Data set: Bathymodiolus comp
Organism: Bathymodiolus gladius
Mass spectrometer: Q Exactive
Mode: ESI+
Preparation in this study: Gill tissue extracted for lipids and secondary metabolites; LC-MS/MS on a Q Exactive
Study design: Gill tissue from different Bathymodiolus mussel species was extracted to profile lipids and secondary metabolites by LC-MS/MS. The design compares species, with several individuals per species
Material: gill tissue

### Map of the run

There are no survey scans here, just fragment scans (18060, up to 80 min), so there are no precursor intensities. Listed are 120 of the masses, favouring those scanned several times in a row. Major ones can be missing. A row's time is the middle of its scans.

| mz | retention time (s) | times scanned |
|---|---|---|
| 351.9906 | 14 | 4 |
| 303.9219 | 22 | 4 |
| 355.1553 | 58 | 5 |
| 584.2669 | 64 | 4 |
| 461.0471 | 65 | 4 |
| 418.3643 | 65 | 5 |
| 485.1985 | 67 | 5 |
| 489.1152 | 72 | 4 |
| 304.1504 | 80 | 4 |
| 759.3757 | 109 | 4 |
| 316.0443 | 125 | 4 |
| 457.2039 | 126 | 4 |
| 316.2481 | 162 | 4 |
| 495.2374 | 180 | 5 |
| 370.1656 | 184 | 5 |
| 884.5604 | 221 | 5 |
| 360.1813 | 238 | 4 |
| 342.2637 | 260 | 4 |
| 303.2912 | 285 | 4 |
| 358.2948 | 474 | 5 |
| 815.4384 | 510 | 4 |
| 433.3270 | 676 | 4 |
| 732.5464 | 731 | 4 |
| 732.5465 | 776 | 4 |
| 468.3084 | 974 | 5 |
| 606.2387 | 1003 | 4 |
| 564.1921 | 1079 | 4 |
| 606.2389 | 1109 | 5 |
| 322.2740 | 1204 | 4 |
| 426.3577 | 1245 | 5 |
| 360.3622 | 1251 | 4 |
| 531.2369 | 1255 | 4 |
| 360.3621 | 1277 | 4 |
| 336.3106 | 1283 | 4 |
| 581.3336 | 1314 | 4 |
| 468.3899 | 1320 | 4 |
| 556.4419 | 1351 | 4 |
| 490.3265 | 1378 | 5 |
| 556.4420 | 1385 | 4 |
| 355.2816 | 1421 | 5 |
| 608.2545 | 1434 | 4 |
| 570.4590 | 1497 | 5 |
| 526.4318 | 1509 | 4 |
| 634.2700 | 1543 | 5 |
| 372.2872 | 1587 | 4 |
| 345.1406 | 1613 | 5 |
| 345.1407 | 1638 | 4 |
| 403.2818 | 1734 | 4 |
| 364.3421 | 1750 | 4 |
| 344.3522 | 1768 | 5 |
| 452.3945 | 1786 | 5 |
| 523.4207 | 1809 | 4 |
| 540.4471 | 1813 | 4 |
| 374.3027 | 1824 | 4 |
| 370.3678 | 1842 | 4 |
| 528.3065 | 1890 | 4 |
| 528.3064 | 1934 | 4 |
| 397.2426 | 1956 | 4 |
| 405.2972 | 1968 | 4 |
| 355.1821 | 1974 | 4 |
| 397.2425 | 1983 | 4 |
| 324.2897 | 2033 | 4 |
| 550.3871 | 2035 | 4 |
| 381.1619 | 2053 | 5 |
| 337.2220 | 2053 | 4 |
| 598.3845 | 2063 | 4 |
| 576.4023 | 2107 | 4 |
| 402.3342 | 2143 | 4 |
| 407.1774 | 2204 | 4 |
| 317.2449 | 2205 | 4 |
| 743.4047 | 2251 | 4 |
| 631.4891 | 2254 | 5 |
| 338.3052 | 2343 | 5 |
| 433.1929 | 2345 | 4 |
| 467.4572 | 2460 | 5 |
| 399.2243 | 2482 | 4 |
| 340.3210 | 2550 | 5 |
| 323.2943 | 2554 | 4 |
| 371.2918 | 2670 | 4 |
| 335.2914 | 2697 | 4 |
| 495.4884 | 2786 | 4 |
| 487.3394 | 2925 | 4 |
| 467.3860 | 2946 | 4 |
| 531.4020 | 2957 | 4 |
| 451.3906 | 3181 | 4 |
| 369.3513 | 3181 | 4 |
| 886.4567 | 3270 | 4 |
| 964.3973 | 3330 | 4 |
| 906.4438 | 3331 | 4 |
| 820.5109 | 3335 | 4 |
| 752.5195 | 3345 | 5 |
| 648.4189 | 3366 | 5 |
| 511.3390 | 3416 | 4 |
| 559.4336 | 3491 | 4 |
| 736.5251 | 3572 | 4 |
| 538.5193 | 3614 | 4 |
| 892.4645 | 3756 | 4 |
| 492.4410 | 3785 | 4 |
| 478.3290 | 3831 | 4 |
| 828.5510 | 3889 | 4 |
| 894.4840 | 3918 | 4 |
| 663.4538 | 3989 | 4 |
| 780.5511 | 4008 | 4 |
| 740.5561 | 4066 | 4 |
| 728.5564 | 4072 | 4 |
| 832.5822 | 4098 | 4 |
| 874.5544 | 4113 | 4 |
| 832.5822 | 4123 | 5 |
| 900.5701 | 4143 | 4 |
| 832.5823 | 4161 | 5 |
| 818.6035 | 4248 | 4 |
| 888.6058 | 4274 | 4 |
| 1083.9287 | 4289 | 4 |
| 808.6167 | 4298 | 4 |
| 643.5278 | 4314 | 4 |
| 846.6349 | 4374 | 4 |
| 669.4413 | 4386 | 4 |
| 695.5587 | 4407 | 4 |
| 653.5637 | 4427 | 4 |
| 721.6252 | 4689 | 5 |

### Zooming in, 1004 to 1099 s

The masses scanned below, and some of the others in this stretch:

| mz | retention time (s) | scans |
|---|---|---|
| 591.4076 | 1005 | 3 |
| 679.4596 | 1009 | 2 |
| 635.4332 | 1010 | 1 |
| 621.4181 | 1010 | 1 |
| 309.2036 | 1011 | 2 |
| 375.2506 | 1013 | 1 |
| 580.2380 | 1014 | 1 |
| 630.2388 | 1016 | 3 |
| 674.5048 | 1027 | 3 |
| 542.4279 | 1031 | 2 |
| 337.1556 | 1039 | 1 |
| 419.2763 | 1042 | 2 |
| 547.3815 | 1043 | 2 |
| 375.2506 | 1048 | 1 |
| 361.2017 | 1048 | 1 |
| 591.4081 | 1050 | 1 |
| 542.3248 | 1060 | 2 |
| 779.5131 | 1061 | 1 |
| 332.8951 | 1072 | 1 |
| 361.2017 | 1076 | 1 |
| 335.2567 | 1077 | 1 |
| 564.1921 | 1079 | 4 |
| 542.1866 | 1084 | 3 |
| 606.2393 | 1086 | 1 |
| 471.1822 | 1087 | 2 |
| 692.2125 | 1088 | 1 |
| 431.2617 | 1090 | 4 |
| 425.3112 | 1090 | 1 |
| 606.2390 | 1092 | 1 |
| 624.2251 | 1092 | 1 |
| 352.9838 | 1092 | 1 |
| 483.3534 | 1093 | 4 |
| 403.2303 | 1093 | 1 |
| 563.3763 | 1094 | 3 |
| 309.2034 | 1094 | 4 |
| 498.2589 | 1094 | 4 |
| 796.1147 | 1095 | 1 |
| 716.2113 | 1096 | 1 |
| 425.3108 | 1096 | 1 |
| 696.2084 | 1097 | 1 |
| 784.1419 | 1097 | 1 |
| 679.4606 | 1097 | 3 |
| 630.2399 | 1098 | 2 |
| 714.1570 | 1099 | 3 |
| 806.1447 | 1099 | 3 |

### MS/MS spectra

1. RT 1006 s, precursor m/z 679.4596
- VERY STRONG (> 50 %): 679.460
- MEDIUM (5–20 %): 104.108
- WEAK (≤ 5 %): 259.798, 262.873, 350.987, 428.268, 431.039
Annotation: Best ion formula, uncertain: C33H68NaO12+. Another ion of the same compound would help confirm this.

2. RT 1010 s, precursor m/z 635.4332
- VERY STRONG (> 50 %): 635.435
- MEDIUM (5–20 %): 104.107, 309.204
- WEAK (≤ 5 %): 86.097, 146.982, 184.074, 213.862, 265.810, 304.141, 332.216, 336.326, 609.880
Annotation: Small ions: 104.107 C5H14NO+, 86.097 C5H12N+. Commonly read as 104.107 (choline), though other structures fit. No confident formula. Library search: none.

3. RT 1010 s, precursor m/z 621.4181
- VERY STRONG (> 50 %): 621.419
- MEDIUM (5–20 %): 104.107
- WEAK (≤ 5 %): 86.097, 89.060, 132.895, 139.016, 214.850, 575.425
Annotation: Small ions: 104.107 C5H14NO+, 89.060 C4H9O2+, 86.097 C5H12N+. Commonly read as 104.107 (choline), though other structures fit. No confident formula. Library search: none.

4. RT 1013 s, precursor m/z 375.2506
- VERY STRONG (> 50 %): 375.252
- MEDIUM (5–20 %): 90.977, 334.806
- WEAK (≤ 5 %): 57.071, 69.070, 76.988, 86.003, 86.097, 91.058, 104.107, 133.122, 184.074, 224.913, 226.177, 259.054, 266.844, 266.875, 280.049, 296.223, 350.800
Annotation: Small ions: 104.107 C5H14NO+, 86.097 C5H12N+, 69.070 C5H9+. Commonly read as 104.107 (choline), though other structures fit. No confident formula. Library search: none.

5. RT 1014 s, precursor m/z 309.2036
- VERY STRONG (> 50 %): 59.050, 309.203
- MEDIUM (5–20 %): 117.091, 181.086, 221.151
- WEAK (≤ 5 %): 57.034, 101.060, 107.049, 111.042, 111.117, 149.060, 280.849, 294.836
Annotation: [M+Na]+ of C16H30O4; best candidate, uncertain: 2,2,4-Trimethyl-1,3-pentadienol diisobutyrate, CC(C)C(=O)OCC(C)(C)C(OC(=O)C(C)C)C(C)C. Confidence 0.52.
Structure candidates for C16H30O4 [M+Na]+, most likely first: 2,2,4-Trimethyl-1,3-pentadienol diisobutyrate, CC(C)C(=O)OCC(C)(C)C(OC(=O)C(C)C)C(C)C: 0.52; something else: 0.48
Peak formulas, by exact mass: 57.034 = C3H5O+; 59.050 = C3H7O+; 107.049 = C7H7O+; 111.042 = C4H8NaO2+; 111.117 = C8H15+; 117.091 = C6H13O2+; 221.151 = C12H22NaO2+ (loss of C4H8O2); 309.203 = precursor

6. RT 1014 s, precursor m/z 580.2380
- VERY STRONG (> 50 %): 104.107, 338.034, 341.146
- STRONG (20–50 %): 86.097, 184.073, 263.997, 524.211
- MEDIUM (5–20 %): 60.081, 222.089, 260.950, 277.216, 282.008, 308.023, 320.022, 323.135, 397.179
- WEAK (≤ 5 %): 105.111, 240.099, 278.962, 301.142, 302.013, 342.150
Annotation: Small ions: 104.107 C5H14NO+, 86.097 C5H12N+, 60.081 C3H10N+. Commonly read as 104.107 (choline), though other structures fit. No confident formula. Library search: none.

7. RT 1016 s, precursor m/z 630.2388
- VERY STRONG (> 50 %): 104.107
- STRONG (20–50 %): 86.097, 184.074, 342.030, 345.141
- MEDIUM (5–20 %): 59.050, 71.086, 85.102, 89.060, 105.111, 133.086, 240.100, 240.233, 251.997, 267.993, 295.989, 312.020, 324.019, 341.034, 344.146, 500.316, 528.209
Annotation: Small ions: 133.086 C6H13O3+, 104.107 C5H14NO+, 89.060 C4H9O2+, 86.097 C5H12N+, 85.102 C6H13+, 71.086 C5H11+, 59.050 C3H7O+. Commonly read as 104.107 (choline), 89.060 (polyethylene glycol unit), though other structures fit. No confident formula. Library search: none.

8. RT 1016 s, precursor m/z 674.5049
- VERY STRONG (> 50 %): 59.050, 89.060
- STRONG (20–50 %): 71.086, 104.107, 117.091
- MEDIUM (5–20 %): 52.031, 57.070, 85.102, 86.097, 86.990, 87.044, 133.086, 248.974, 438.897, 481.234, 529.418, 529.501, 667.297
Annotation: Best ion formula, uncertain: C33H72NO12+. Confidence 0.77. Likely class: Organooxygen compounds.
Peak formulas, by exact mass: 57.070 = C4H9+; 59.050 = C3H7O+; 71.086 = C5H11+; 85.102 = C6H13+; 87.044 = C4H7O2+; 89.060 = C4H9O2+; 117.091 = C6H13O2+; 133.086 = C6H13O3+

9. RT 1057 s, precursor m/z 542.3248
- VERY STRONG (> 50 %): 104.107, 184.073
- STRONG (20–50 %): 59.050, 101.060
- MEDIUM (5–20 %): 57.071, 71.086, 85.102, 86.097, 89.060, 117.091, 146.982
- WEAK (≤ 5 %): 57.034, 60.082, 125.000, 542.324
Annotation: Composition C28H49NO7P+; not identified further. Confidence 0.98.
Peak formulas, by exact mass: 57.034 = C3H5O+; 57.071 = C4H9+; 59.050 = C3H7O+; 71.086 = C5H11+; 85.102 = C6H13+; 86.097 = C5H12N+; 101.060 = C5H9O2+; 104.107 = C5H14NO+; 117.091 = C6H13O2+; 184.073 = C5H15NO4P+; 542.324 = precursor

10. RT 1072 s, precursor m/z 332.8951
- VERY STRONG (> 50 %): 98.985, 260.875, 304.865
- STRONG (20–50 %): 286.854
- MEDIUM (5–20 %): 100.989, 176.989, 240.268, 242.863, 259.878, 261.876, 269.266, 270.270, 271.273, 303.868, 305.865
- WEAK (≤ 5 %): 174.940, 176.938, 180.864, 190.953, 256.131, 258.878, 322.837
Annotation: Likely inorganic or metal-containing ion. Confidence 0.80.

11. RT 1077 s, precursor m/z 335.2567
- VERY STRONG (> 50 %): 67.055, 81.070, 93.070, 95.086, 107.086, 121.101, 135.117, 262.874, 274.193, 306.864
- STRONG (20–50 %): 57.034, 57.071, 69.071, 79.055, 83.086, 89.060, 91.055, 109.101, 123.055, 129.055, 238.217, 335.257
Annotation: Composition C21H35O3+; not identified further. Possibly formed in the source. Confidence 1.00.
Peak formulas, by exact mass: 57.034 = C3H5O+; 57.071 = C4H9+; 67.055 = C5H7+; 69.071 = C5H9+; 79.055 = C6H7+; 81.070 = C6H9+; 83.086 = C6H11+; 91.055 = C7H7+; 93.070 = C7H9+; 95.086 = C7H11+; 107.086 = C8H11+; 109.101 = C8H13+; 121.101 = C9H13+; 129.055 = C6H9O3+; 135.117 = C10H15+; 274.193 = C18H26O2+•; 335.257 = precursor

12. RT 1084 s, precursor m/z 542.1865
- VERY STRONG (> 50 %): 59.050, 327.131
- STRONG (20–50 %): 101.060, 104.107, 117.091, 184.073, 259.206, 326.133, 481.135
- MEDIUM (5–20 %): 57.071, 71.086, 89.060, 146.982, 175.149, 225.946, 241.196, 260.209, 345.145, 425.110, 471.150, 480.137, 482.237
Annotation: Small ions: 117.091 C6H13O2+, 104.107 C5H14NO+, 101.060 C5H9O2+, 89.060 C4H9O2+, 71.086 C5H11+. Commonly read as 104.107 (choline), 89.060 (polyethylene glycol unit), though other structures fit. No confident formula. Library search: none.

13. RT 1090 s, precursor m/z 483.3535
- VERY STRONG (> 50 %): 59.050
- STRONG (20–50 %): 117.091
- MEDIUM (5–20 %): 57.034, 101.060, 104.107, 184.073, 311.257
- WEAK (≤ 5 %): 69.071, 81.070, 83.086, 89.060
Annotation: Likely formula C24H50O9 ([M+H]+, ion C24H51O9+). Confidence 0.85. Likely class: Organooxygen compounds.
Peak formulas, by exact mass: 57.034 = C3H5O+; 59.050 = C3H7O+; 89.060 = C4H9O2+; 101.060 = C5H9O2+; 117.091 = C6H13O2+

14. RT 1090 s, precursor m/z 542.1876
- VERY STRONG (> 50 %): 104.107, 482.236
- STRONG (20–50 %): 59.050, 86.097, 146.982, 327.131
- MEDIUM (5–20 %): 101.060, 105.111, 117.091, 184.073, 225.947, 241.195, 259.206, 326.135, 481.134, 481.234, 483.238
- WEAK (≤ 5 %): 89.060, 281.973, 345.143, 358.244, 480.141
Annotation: Small ions: 117.091 C6H13O2+, 104.107 C5H14NO+, 101.060 C5H9O2+, 86.097 C5H12N+. Commonly read as 104.107 (choline), though other structures fit. No confident formula. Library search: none.

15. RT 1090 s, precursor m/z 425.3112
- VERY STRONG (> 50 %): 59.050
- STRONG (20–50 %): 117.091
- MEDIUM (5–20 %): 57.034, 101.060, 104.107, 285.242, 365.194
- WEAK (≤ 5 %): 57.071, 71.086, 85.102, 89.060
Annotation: Likely PPG (7), CC(O)COC(C)COC(C)COC(C)COC(C)COC(C)COC(C)CO (C21H44O8, [M+H]+). Confidence 0.71.
Structure candidates for C21H44O8 [M+H]+, most likely first: PPG (7), CC(O)COC(C)COC(C)COC(C)COC(C)COC(C)COC(C)CO: 0.71; something else: 0.29
Peak formulas, by exact mass: 57.034 = C3H5O+; 59.050 = C3H7O+; 101.060 = C5H9O2+; 117.091 = C6H13O2+

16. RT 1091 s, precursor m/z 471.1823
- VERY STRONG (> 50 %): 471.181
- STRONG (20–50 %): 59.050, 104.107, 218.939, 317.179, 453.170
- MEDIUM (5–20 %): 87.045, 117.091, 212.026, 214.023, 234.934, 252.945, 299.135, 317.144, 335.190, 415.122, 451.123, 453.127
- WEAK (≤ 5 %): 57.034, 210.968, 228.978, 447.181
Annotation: Small ions: 117.091 C6H13O2+, 104.107 C5H14NO+, 87.045 C4H7O2+. Commonly read as 104.107 (choline), though other structures fit. No confident formula. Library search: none.

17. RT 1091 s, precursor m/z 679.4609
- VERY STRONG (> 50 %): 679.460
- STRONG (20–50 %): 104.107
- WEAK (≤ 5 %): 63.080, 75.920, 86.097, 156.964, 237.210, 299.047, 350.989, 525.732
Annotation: Best ion formula, uncertain: C33H68NaO12+. Another ion of the same compound would help confirm this.

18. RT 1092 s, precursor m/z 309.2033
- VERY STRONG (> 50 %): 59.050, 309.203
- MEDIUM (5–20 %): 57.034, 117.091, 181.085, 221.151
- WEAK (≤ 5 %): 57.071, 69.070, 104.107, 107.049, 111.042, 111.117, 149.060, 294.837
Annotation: [M+Na]+ of C16H30O4; best candidate, uncertain: 2,2,4-Trimethyl-1,3-pentadienol diisobutyrate, CC(C)C(=O)OCC(C)(C)C(OC(=O)C(C)C)C(C)C. Confidence 0.52.
Structure candidates for C16H30O4 [M+Na]+, most likely first: 2,2,4-Trimethyl-1,3-pentadienol diisobutyrate, CC(C)C(=O)OCC(C)(C)C(OC(=O)C(C)C)C(C)C: 0.52; something else: 0.48
Peak formulas, by exact mass: 57.034 = C3H5O+; 59.050 = C3H7O+; 111.042 = C4H8NaO2+; 117.091 = C6H13O2+; 309.203 = precursor

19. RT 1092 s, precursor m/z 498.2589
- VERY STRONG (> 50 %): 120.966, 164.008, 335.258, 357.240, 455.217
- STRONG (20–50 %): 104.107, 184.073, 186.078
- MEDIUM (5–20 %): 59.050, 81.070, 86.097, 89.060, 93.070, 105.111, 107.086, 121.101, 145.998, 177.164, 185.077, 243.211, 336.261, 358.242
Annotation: Composition C23H42NNaO7P+; not identified further.

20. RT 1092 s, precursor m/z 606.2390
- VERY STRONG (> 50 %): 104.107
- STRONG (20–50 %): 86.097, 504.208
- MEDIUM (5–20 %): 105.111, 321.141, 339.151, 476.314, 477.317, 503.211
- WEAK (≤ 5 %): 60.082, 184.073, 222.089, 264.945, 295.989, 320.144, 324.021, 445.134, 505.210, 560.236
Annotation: Small ions: 104.107 C5H14NO+, 86.097 C5H12N+. Commonly read as 104.107 (choline), though other structures fit. No confident formula. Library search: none.

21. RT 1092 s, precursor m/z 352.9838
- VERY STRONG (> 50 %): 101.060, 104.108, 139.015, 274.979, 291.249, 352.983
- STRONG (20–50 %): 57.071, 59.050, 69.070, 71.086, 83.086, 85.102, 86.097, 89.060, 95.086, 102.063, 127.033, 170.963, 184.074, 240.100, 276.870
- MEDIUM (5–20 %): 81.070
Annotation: Small ions: 104.108 C5H14NO+, 101.060 C5H9O2+, 95.086 C7H11+, 89.060 C4H9O2+, 86.097 C5H12N+, 85.102 C6H13+, 83.086 C6H11+, 81.070 C6H9+, 71.086 C5H11+, 69.070 C5H9+. Commonly read as 104.108 (choline), 89.060 (polyethylene glycol unit), though other structures fit. No confident formula. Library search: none.

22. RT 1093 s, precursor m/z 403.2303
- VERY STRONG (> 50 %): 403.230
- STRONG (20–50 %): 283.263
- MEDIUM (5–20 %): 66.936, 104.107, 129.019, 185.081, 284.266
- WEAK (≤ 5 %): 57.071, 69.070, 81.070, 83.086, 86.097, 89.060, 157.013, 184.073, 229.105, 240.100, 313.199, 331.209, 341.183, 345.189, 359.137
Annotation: Small ions: 129.019 C5H5O4+, 104.107 C5H14NO+, 83.086 C6H11+, 69.070 C5H9+. Commonly read as 104.107 (choline), though other structures fit. No confident formula. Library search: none.

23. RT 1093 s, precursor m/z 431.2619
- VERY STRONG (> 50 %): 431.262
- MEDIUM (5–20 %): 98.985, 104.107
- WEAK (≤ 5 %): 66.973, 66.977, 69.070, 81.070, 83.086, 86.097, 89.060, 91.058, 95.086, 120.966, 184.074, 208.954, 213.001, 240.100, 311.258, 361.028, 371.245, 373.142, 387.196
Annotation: Composition C20H40NaO8+; not identified further. Another ion of the same compound would help confirm this.

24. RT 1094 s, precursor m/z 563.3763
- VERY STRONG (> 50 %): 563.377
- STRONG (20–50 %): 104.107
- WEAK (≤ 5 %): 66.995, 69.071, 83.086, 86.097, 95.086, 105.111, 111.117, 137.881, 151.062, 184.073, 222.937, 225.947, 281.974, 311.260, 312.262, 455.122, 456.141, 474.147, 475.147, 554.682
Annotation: Small ions: 104.107 C5H14NO+, 86.097 C5H12N+. Commonly read as 104.107 (choline), though other structures fit. No confident formula. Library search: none.

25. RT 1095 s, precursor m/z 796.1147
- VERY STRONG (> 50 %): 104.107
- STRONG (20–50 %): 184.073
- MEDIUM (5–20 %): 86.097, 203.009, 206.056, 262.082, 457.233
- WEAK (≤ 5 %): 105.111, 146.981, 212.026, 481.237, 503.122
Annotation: Small ions: 104.107 C5H14NO+, 86.097 C5H12N+. Commonly read as 104.107 (choline), though other structures fit. No confident formula. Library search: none.

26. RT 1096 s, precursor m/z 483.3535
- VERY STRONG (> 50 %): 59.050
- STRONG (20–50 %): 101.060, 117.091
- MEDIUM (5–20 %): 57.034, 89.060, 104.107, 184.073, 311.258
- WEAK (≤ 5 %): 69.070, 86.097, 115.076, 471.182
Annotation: Likely formula C24H50O9 ([M+H]+, ion C24H51O9+). Confidence 0.85.
Peak formulas, by exact mass: 57.034 = C3H5O+; 59.050 = C3H7O+; 69.070 = C5H9+; 89.060 = C4H9O2+; 101.060 = C5H9O2+; 117.091 = C6H13O2+

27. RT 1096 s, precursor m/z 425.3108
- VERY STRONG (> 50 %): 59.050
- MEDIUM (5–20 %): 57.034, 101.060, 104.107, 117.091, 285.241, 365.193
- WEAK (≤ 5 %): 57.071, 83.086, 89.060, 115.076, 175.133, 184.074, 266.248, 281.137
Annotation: Likely PPG (7), CC(O)COC(C)COC(C)COC(C)COC(C)COC(C)COC(C)CO (C21H44O8, [M+H]+). Confidence 0.70.
Structure candidates for C21H44O8 [M+H]+, most likely first: PPG (7), CC(O)COC(C)COC(C)COC(C)COC(C)COC(C)COC(C)CO: 0.70; something else: 0.30
Peak formulas, by exact mass: 57.034 = C3H5O+; 59.050 = C3H7O+; 89.060 = C4H9O2+ from *COC(C)CO; 101.060 = C5H9O2+; 117.091 = C6H13O2+

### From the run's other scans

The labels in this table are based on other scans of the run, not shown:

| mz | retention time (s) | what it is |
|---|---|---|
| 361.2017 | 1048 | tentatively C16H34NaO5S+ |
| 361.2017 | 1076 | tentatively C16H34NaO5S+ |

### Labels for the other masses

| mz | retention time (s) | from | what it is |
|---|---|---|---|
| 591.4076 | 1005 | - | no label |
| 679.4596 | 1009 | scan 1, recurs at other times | tentatively C33H68NaO12+ (perhaps background, or a peak's tail) |
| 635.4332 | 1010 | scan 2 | no label |
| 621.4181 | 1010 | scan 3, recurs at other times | no label (perhaps background, or a peak's tail) |
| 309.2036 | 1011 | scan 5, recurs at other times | tentatively 2,2,4-Trimethyl-1,3-pentadienol diisobutyrate, C16H30O4 [M+Na]+, usually a lab contaminant (perhaps background, or a peak's tail) |
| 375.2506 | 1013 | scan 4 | no label |
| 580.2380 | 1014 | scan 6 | no label |
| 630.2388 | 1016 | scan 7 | no label |
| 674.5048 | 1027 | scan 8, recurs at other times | tentatively C33H72NO12+ (perhaps background, or a peak's tail) |
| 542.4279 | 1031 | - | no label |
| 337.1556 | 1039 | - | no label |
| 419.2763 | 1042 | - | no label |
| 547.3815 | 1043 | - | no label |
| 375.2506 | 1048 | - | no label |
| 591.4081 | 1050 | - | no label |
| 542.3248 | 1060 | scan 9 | C28H49NO7P+ |
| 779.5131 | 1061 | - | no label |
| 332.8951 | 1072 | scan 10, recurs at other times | probably an inorganic or metal-containing ion (perhaps background, or a peak's tail) |
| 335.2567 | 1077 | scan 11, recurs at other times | C21H35O3+ (perhaps background, or a peak's tail) |
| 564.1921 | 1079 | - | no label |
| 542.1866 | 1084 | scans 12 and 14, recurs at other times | no label (perhaps background, or a peak's tail) |
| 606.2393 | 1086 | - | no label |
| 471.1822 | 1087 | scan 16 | no label |
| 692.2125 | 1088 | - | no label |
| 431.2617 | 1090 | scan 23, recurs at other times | probably C20H40NaO8+ (perhaps background, or a peak's tail) |
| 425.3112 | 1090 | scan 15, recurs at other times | likely PPG (7), C21H44O8 [M+H]+, usually a lab contaminant (perhaps background, or a peak's tail) |
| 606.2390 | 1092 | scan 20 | no label |
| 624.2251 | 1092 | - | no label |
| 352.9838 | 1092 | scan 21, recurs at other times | no label (perhaps background, or a peak's tail) |
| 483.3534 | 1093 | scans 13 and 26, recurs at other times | probably C24H50O9 [M+H]+ (perhaps background, or a peak's tail) |
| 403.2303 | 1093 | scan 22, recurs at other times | no label (perhaps background, or a peak's tail) |
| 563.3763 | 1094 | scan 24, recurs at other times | no label (perhaps background, or a peak's tail) |
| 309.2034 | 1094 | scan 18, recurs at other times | tentatively 2,2,4-Trimethyl-1,3-pentadienol diisobutyrate, C16H30O4 [M+Na]+, usually a lab contaminant (perhaps background, or a peak's tail) |
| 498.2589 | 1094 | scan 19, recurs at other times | probably C23H42NNaO7P+ (perhaps background, or a peak's tail) |
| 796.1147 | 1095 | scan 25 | no label |
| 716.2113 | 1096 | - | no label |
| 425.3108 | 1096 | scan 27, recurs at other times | likely PPG (7), C21H44O8 [M+H]+, usually a lab contaminant (perhaps background, or a peak's tail) |
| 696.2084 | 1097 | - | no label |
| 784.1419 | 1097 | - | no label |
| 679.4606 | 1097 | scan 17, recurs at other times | tentatively C33H68NaO12+ (perhaps background, or a peak's tail) |
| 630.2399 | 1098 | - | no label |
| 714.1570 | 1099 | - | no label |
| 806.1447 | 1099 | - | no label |